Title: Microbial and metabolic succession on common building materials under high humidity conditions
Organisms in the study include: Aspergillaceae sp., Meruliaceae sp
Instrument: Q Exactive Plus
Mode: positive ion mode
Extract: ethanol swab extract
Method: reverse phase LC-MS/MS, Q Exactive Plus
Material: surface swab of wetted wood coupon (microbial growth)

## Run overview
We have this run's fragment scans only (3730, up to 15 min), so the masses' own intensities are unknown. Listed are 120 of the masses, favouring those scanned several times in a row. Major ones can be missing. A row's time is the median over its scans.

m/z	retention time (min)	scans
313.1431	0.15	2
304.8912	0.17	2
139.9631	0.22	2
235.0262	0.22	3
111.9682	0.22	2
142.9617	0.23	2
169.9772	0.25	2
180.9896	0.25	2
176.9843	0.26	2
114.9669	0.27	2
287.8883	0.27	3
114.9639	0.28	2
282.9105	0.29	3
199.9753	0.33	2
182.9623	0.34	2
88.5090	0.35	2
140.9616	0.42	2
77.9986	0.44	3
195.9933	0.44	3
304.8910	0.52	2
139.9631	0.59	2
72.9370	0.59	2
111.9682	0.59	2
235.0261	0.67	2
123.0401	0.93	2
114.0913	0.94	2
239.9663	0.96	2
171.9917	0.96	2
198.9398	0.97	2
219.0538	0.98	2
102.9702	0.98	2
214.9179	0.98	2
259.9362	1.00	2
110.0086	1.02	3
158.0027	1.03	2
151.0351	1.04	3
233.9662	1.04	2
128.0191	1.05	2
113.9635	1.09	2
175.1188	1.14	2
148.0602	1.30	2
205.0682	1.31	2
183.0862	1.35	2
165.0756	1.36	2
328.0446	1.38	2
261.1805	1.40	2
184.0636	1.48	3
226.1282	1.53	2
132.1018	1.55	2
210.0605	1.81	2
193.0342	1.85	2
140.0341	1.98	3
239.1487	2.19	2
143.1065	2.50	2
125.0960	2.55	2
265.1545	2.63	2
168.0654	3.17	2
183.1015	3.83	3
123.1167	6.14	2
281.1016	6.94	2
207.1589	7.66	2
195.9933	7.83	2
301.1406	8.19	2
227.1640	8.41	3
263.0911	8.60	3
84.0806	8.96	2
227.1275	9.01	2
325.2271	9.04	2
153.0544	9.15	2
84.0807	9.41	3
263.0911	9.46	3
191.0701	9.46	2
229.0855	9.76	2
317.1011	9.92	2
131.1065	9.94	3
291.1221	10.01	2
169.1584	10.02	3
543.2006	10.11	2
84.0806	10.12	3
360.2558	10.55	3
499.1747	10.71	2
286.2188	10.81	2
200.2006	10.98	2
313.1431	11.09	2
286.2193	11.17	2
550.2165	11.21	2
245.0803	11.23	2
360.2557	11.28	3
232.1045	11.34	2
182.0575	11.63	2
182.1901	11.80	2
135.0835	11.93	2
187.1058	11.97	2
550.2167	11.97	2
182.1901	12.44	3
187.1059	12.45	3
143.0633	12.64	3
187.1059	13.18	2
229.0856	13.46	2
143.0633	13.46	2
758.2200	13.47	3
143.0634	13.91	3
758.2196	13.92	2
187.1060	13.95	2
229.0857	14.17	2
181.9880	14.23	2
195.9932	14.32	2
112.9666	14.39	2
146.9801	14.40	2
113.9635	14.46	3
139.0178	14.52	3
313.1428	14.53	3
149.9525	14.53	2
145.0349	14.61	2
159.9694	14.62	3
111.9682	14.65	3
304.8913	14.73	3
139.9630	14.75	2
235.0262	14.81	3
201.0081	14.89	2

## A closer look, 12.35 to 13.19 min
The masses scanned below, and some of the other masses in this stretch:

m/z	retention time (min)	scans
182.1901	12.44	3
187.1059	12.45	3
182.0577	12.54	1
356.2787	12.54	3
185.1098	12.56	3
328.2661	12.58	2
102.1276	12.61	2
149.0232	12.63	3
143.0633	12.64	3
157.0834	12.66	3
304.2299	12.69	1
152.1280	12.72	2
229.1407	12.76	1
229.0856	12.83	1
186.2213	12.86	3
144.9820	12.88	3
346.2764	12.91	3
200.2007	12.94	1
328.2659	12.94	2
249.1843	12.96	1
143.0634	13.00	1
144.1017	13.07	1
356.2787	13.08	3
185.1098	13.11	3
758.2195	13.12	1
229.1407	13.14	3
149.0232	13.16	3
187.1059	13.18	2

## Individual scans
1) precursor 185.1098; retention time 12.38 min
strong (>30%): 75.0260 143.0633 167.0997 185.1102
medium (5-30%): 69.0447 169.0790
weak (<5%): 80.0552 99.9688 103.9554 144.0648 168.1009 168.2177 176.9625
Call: Losses from the precursor: H2O to 167.0997, C3H6 to 143.0633. Fragments with one fitting formula: 69.0447 C3H5N2+. No confident formula. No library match.

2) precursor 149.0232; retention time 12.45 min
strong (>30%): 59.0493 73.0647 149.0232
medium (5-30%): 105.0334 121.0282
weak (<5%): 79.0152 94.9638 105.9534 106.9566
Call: Composition C8H5O3+; not identified further. This scan alone may not settle the call.

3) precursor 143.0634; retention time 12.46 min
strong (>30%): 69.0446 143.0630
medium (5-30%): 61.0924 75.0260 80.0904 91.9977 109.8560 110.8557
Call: C6H11N2S+; most likely C6H10N2S as [M+H]+. No structure assigned. (p = 0.92).
Candidates for C6H10N2S [M+H]+, with the chance of each:
- 2-pyrazol-1-ylpropane-2-thiol, CC(C)(S)n1cccn1 12%
- 3-imidazol-1-ylpropane-1-thiol, SCCCn1ccnc1 4%
- 2-imidazol-1-ylpropane-2-thiol, CC(C)(S)n1ccnc1 4%
- other 80%
Fragment ions:
- 143.0630: precursor
- 75.0260: C3H7S+ loss of C3H4N2
- 69.0446: C3H5N2+ loss of C3H6S

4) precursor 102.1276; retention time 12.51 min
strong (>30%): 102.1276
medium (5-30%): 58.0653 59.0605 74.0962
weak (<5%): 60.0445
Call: Composition C6H16N+; not identified further. (p = 1.00). Class: Organonitrogen compounds.
Fragment ions:
- 102.1276: precursor
- 74.0962: C4H12N+ loss of C2H4
- 58.0653: C3H8N+ loss of C3H8

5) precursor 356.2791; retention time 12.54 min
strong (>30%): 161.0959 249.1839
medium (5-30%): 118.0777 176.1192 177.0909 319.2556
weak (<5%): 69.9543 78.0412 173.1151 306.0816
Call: [M+NH4]+ of C20H34O4; best candidate, uncertain: 1,4-bis(2-tert-butylperoxypropan-2-yl)benzene, CC(C)(C)OOC(C)(C)c1ccc(C(C)(C)OOC(C)(C)C)cc1. (p = 0.56).
Candidates for C20H34O4 [M+NH4]+, with the chance of each:
- 1,4-bis(2-tert-butylperoxypropan-2-yl)benzene, CC(C)(C)OOC(C)(C)c1ccc(C(C)(C)OOC(C)(C)C)cc1 56%
- other 44%
Fragment ions:
- 177.0909: C11H13O2+
- 176.1192: C12H16O+•
- 161.0959: C11H13O+

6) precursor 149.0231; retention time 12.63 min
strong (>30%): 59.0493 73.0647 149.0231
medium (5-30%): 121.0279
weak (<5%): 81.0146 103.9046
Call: Best ion formula, uncertain: C8H5O3+. Much of the strong signal is not assigned to this ion.

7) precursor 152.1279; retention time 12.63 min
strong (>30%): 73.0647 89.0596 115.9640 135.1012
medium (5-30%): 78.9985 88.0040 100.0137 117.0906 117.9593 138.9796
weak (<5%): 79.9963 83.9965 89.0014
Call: [M+NH4]+ of C6H14O3; best candidate, uncertain: 2-(2-Ethoxyethoxy)ethanol, CCOCCOCCO. (p = 0.67).
Candidates for C6H14O3 [M+NH4]+, with the chance of each:
- 2-(2-Ethoxyethoxy)ethanol, CCOCCOCCO 67%
- other 33%
Fragment ions:
- 135.1012: C6H15O3+ loss of NH3
- 117.0906: C6H13O2+ loss of H2O + NH3
- 89.0596: C4H9O2+
- 73.0647: C4H9O+

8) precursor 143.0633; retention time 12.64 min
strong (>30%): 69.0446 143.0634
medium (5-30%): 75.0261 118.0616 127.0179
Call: C6H11N2S+; most likely C6H10N2S as [M+H]+. No structure assigned. (p = 0.82).
Candidates for C6H10N2S [M+H]+, with the chance of each:
- 3-imidazol-1-ylpropane-1-thiol, SCCCn1ccnc1 14%
- 1-imidazol-1-ylpropane-2-thiol, CC(S)Cn1ccnc1 4%
- other 82%
Fragment ions:
- 143.0634: precursor
- 75.0261: C3H7S+ loss of C3H4N2
- 69.0446: C3H5N2+ loss of C3H6S

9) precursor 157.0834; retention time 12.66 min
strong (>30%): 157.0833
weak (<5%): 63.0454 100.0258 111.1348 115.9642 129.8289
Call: Composition C6H14NaO3+; not identified further. This ion alone may not settle the call.

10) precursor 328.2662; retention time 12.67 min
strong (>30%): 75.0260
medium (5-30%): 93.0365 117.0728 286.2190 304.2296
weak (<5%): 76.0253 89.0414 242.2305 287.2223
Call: Losses from the precursor: C3H6 to 286.2190. Formula candidates: C19H38NOS+, score 0.80. The first would be C19H37NOS as [M+H]+. Assuming C19H38NOS+: fragment formulas: 286.2190 C16H32NOS+, 117.0728 C6H13S+, 93.0365 C3H9OS+, 75.0260 C3H7S+. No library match.

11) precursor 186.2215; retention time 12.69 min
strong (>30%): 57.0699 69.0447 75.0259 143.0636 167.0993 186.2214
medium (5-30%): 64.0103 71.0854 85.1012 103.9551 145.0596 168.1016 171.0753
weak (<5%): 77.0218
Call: Best ion formula, uncertain: C12H28N+. This scan alone may not settle the call. Much of the strong signal is not assigned to this ion.

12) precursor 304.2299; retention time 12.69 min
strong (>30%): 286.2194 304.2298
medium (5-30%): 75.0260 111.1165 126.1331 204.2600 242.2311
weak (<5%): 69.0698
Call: Best ion formula, uncertain: C16H34NO2S+. This scan alone may not settle the call. (p = 0.80).
Candidates for C16H33NO2S [M+H]+, with the chance of each:
- 4-[[methyl(9-sulfanylnonyl)amino]methyl]oxan-4-ol, CN(CCCCCCCCCS)CC1(O)CCOCC1 18%
- other 82%
Fragment ions:
- 304.2298: precursor
- 286.2194: C16H32NOS+ loss of H2O
- 111.1165: C8H15+ loss of C8H19NO2S
- 75.0260: C3H7S+
- 69.0698: C5H9+

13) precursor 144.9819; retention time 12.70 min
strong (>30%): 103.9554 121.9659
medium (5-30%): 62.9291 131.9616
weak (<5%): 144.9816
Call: Likely inorganic or metal-containing ion. (p = 0.80)

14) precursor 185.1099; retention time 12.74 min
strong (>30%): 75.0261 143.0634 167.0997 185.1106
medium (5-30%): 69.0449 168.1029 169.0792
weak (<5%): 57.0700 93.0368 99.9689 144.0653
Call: Losses from the precursor: H2O to 167.0997, C3H6 to 143.0634. Fragments with one fitting formula: 69.0449 C3H5N2+. No confident formula. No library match.

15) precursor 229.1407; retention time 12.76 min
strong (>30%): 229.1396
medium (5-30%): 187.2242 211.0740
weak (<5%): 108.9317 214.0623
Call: Composition C10H22NaO4+; not identified further. This ion alone may not settle the call.

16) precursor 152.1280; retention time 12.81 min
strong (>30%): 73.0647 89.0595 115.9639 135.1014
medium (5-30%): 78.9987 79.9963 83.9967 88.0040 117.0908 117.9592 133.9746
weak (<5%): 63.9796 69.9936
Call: [M+NH4]+ of C6H14O3; best candidate, uncertain: 2-(2-Ethoxyethoxy)ethanol, CCOCCOCCO. (p = 0.66).
Candidates for C6H14O3 [M+NH4]+, with the chance of each:
- 2-(2-Ethoxyethoxy)ethanol, CCOCCOCCO 66%
- other 34%
Fragment ions:
- 135.1014: C6H15O3+ loss of NH3
- 117.0908: C6H13O2+ loss of H2O + NH3
- 89.0595: C4H9O2+
- 73.0647: C4H9O+

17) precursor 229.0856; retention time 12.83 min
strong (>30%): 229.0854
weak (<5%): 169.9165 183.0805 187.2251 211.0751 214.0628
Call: C14H13O3+; most likely C14H12O3 as [M+H]+. No structure assigned. (p = 0.80).
Candidates for C14H12O3 [M+H]+, with the chance of each:
- Seselin, CC1(C)C=Cc2c(ccc3ccc(=O)oc23)O1 8%
- Cc1cc(O)c2c3c(c(=O)oc2c1)CCC=C3 (in silico) 3%
- other 89%
Fragment ions:
- 229.0854: precursor
- 214.0628: C13H10O3+•
- 211.0751: C14H11O2+ loss of H2O
- 183.0805: C13H11O+ loss of CH2O2

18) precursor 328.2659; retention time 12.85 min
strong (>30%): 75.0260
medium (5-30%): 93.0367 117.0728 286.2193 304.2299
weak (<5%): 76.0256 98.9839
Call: Losses from the precursor: C3H6 to 286.2193. Formula candidates: C19H38NOS+, score 0.21. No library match.

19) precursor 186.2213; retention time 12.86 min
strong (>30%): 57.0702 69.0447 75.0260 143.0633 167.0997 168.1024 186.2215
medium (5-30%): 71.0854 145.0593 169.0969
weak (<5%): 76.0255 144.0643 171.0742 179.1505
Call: Best ion formula, uncertain: C12H28N+. This scan alone may not settle the call. Much of the strong signal is not assigned to this ion.

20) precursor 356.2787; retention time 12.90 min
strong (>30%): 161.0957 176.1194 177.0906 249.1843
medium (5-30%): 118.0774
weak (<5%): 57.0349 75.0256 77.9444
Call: Best ion formula, uncertain: C20H38NO4+. (p = 0.78).
Fragment ions:
- 177.0906: C11H13O2+
- 176.1194: C12H16O+•
- 161.0957: C11H13O+
- 118.0774: C9H10+•

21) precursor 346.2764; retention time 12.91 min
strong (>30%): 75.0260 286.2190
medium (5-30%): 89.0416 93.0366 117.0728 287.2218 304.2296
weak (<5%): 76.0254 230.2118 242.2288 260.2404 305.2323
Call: Losses from the precursor: C3H6 to 304.2296. Formula candidates: C19H40NO2S+, score 0.15. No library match.

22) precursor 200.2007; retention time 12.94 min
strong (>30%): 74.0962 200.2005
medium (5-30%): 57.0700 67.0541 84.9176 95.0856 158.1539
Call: C12H26NO+; most likely C12H25NO as [M+H]+. No structure assigned. (p = 0.96).
Candidates for C12H25NO [M+H]+, with the chance of each:
- N,N-diethyloctanamide, CCCCCCCC(=O)N(CC)CC 13%
- N-methyl-N-propyloctanamide, CCCCCCCC(=O)N(C)CCC 8%
- N-methyl-N-propan-2-yloctanamide, CCCCCCCC(=O)N(C)C(C)C 4%
- other 75%
Fragment ions:
- 200.2005: precursor
- 158.1539: C9H20NO+ loss of C3H6
- 95.0856: C7H11+
- 74.0962: C4H12N+ loss of C8H14O
- 67.0541: C5H7+
- 57.0700: C4H9+ loss of C8H17NO

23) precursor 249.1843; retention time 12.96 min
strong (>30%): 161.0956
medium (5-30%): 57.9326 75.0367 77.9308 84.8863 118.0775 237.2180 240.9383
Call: Best ion formula, uncertain: C16H25O2+. Possibly formed in the source. (p = 0.87).
Fragment ions:
- 161.0956: C11H13O+ loss of C5H12O
- 118.0775: C9H10+•

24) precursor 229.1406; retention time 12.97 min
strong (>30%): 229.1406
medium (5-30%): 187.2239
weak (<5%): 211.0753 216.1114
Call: Composition C10H22NaO4+; not identified further. This ion alone may not settle the call.

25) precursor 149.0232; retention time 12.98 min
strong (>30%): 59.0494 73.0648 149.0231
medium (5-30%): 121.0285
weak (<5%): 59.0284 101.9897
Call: Best ion formula, uncertain: C8H5O3+. This scan alone may not settle the call.

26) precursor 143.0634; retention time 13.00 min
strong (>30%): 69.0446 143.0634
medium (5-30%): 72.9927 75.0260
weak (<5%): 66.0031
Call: C6H11N2S+; most likely C6H10N2S as [M+H]+. No structure assigned. (p = 0.82).
Candidates for C6H10N2S [M+H]+, with the chance of each:
- 3-imidazol-1-ylpropane-1-thiol, SCCCn1ccnc1 48%
- 1-imidazol-1-ylpropane-2-thiol, CC(S)Cn1ccnc1 3%
- other 49%
Fragment ions:
- 143.0634: precursor
- 75.0260: C3H7S+ loss of C3H4N2
- 69.0446: C3H5N2+ loss of C3H6S

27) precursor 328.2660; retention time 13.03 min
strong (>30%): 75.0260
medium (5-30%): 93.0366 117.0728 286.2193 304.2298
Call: Losses from the precursor: C3H6 to 286.2193. Formula candidates: C19H38NOS+, score 0.40. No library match.

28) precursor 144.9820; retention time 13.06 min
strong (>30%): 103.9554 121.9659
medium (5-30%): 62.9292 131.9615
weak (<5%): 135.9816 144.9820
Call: Likely inorganic or metal-containing ion. (p = 0.80)

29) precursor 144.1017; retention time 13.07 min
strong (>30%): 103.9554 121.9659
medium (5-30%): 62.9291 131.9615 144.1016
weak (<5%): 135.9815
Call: Best ion formula, uncertain: C7H14NO2+. Much of the strong signal is not assigned to this ion.

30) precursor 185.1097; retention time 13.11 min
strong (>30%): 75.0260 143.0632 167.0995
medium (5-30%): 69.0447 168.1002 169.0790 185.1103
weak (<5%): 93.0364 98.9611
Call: Losses from the precursor: H2O to 167.0995, C3H6 to 143.0632. Fragments with one fitting formula: 69.0447 C3H5N2+. No confident formula. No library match.

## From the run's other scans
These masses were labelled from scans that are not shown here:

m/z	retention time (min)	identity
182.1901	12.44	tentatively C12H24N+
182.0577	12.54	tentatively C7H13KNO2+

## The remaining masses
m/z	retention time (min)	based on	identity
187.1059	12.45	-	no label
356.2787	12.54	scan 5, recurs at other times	tentatively 1,4-bis(2-tert-butylperoxypropan-2-yl)benzene, C20H34O4 [M+NH4]+, usually a lab contaminant (perhaps background, or a peak's tail)
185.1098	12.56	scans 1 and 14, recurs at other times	no label (perhaps background, or a peak's tail)
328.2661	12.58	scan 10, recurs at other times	no label (perhaps background, or a peak's tail)
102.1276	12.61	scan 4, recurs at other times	C6H16N+ (perhaps background, or a peak's tail)
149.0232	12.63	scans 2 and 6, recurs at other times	probably C8H5O3+ (perhaps background, or a peak's tail)
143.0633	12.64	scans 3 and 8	probably C6H10N2S [M+H]+
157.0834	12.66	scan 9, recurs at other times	probably C6H14NaO3+ (perhaps background, or a peak's tail)
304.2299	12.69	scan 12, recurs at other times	tentatively C16H34NO2S+ (perhaps background, or a peak's tail)
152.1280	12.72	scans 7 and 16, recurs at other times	tentatively 2-(2-Ethoxyethoxy)ethanol, C6H14O3 [M+NH4]+, usually a lab contaminant (perhaps background, or a peak's tail)
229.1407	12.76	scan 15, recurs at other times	probably C10H22NaO4+ (perhaps background, or a peak's tail)
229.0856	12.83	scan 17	probably C14H12O3 [M+H]+
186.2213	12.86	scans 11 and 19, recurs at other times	tentatively C12H28N+ (the spectrum may be mixed) (perhaps background, or a peak's tail)
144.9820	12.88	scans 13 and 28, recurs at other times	probably an inorganic or metal-containing ion (perhaps background, or a peak's tail)
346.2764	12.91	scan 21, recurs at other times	no label (perhaps background, or a peak's tail)
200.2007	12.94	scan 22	probably C12H25NO [M+H]+
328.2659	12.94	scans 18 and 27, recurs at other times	no label (perhaps background, or a peak's tail)
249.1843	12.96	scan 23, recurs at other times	tentatively C16H25O2+ (perhaps background, or a peak's tail)
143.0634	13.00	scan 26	probably C6H10N2S [M+H]+
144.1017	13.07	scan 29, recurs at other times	tentatively C7H14NO2+ (the spectrum may be mixed) (perhaps background, or a peak's tail)
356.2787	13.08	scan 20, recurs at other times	tentatively C20H38NO4+ (perhaps background, or a peak's tail)
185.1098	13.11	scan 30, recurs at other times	no label (perhaps background, or a peak's tail)
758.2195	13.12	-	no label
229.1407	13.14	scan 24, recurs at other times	probably C10H22NaO4+ (perhaps background, or a peak's tail)
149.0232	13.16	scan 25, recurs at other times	tentatively C8H5O3+ (perhaps background, or a peak's tail)
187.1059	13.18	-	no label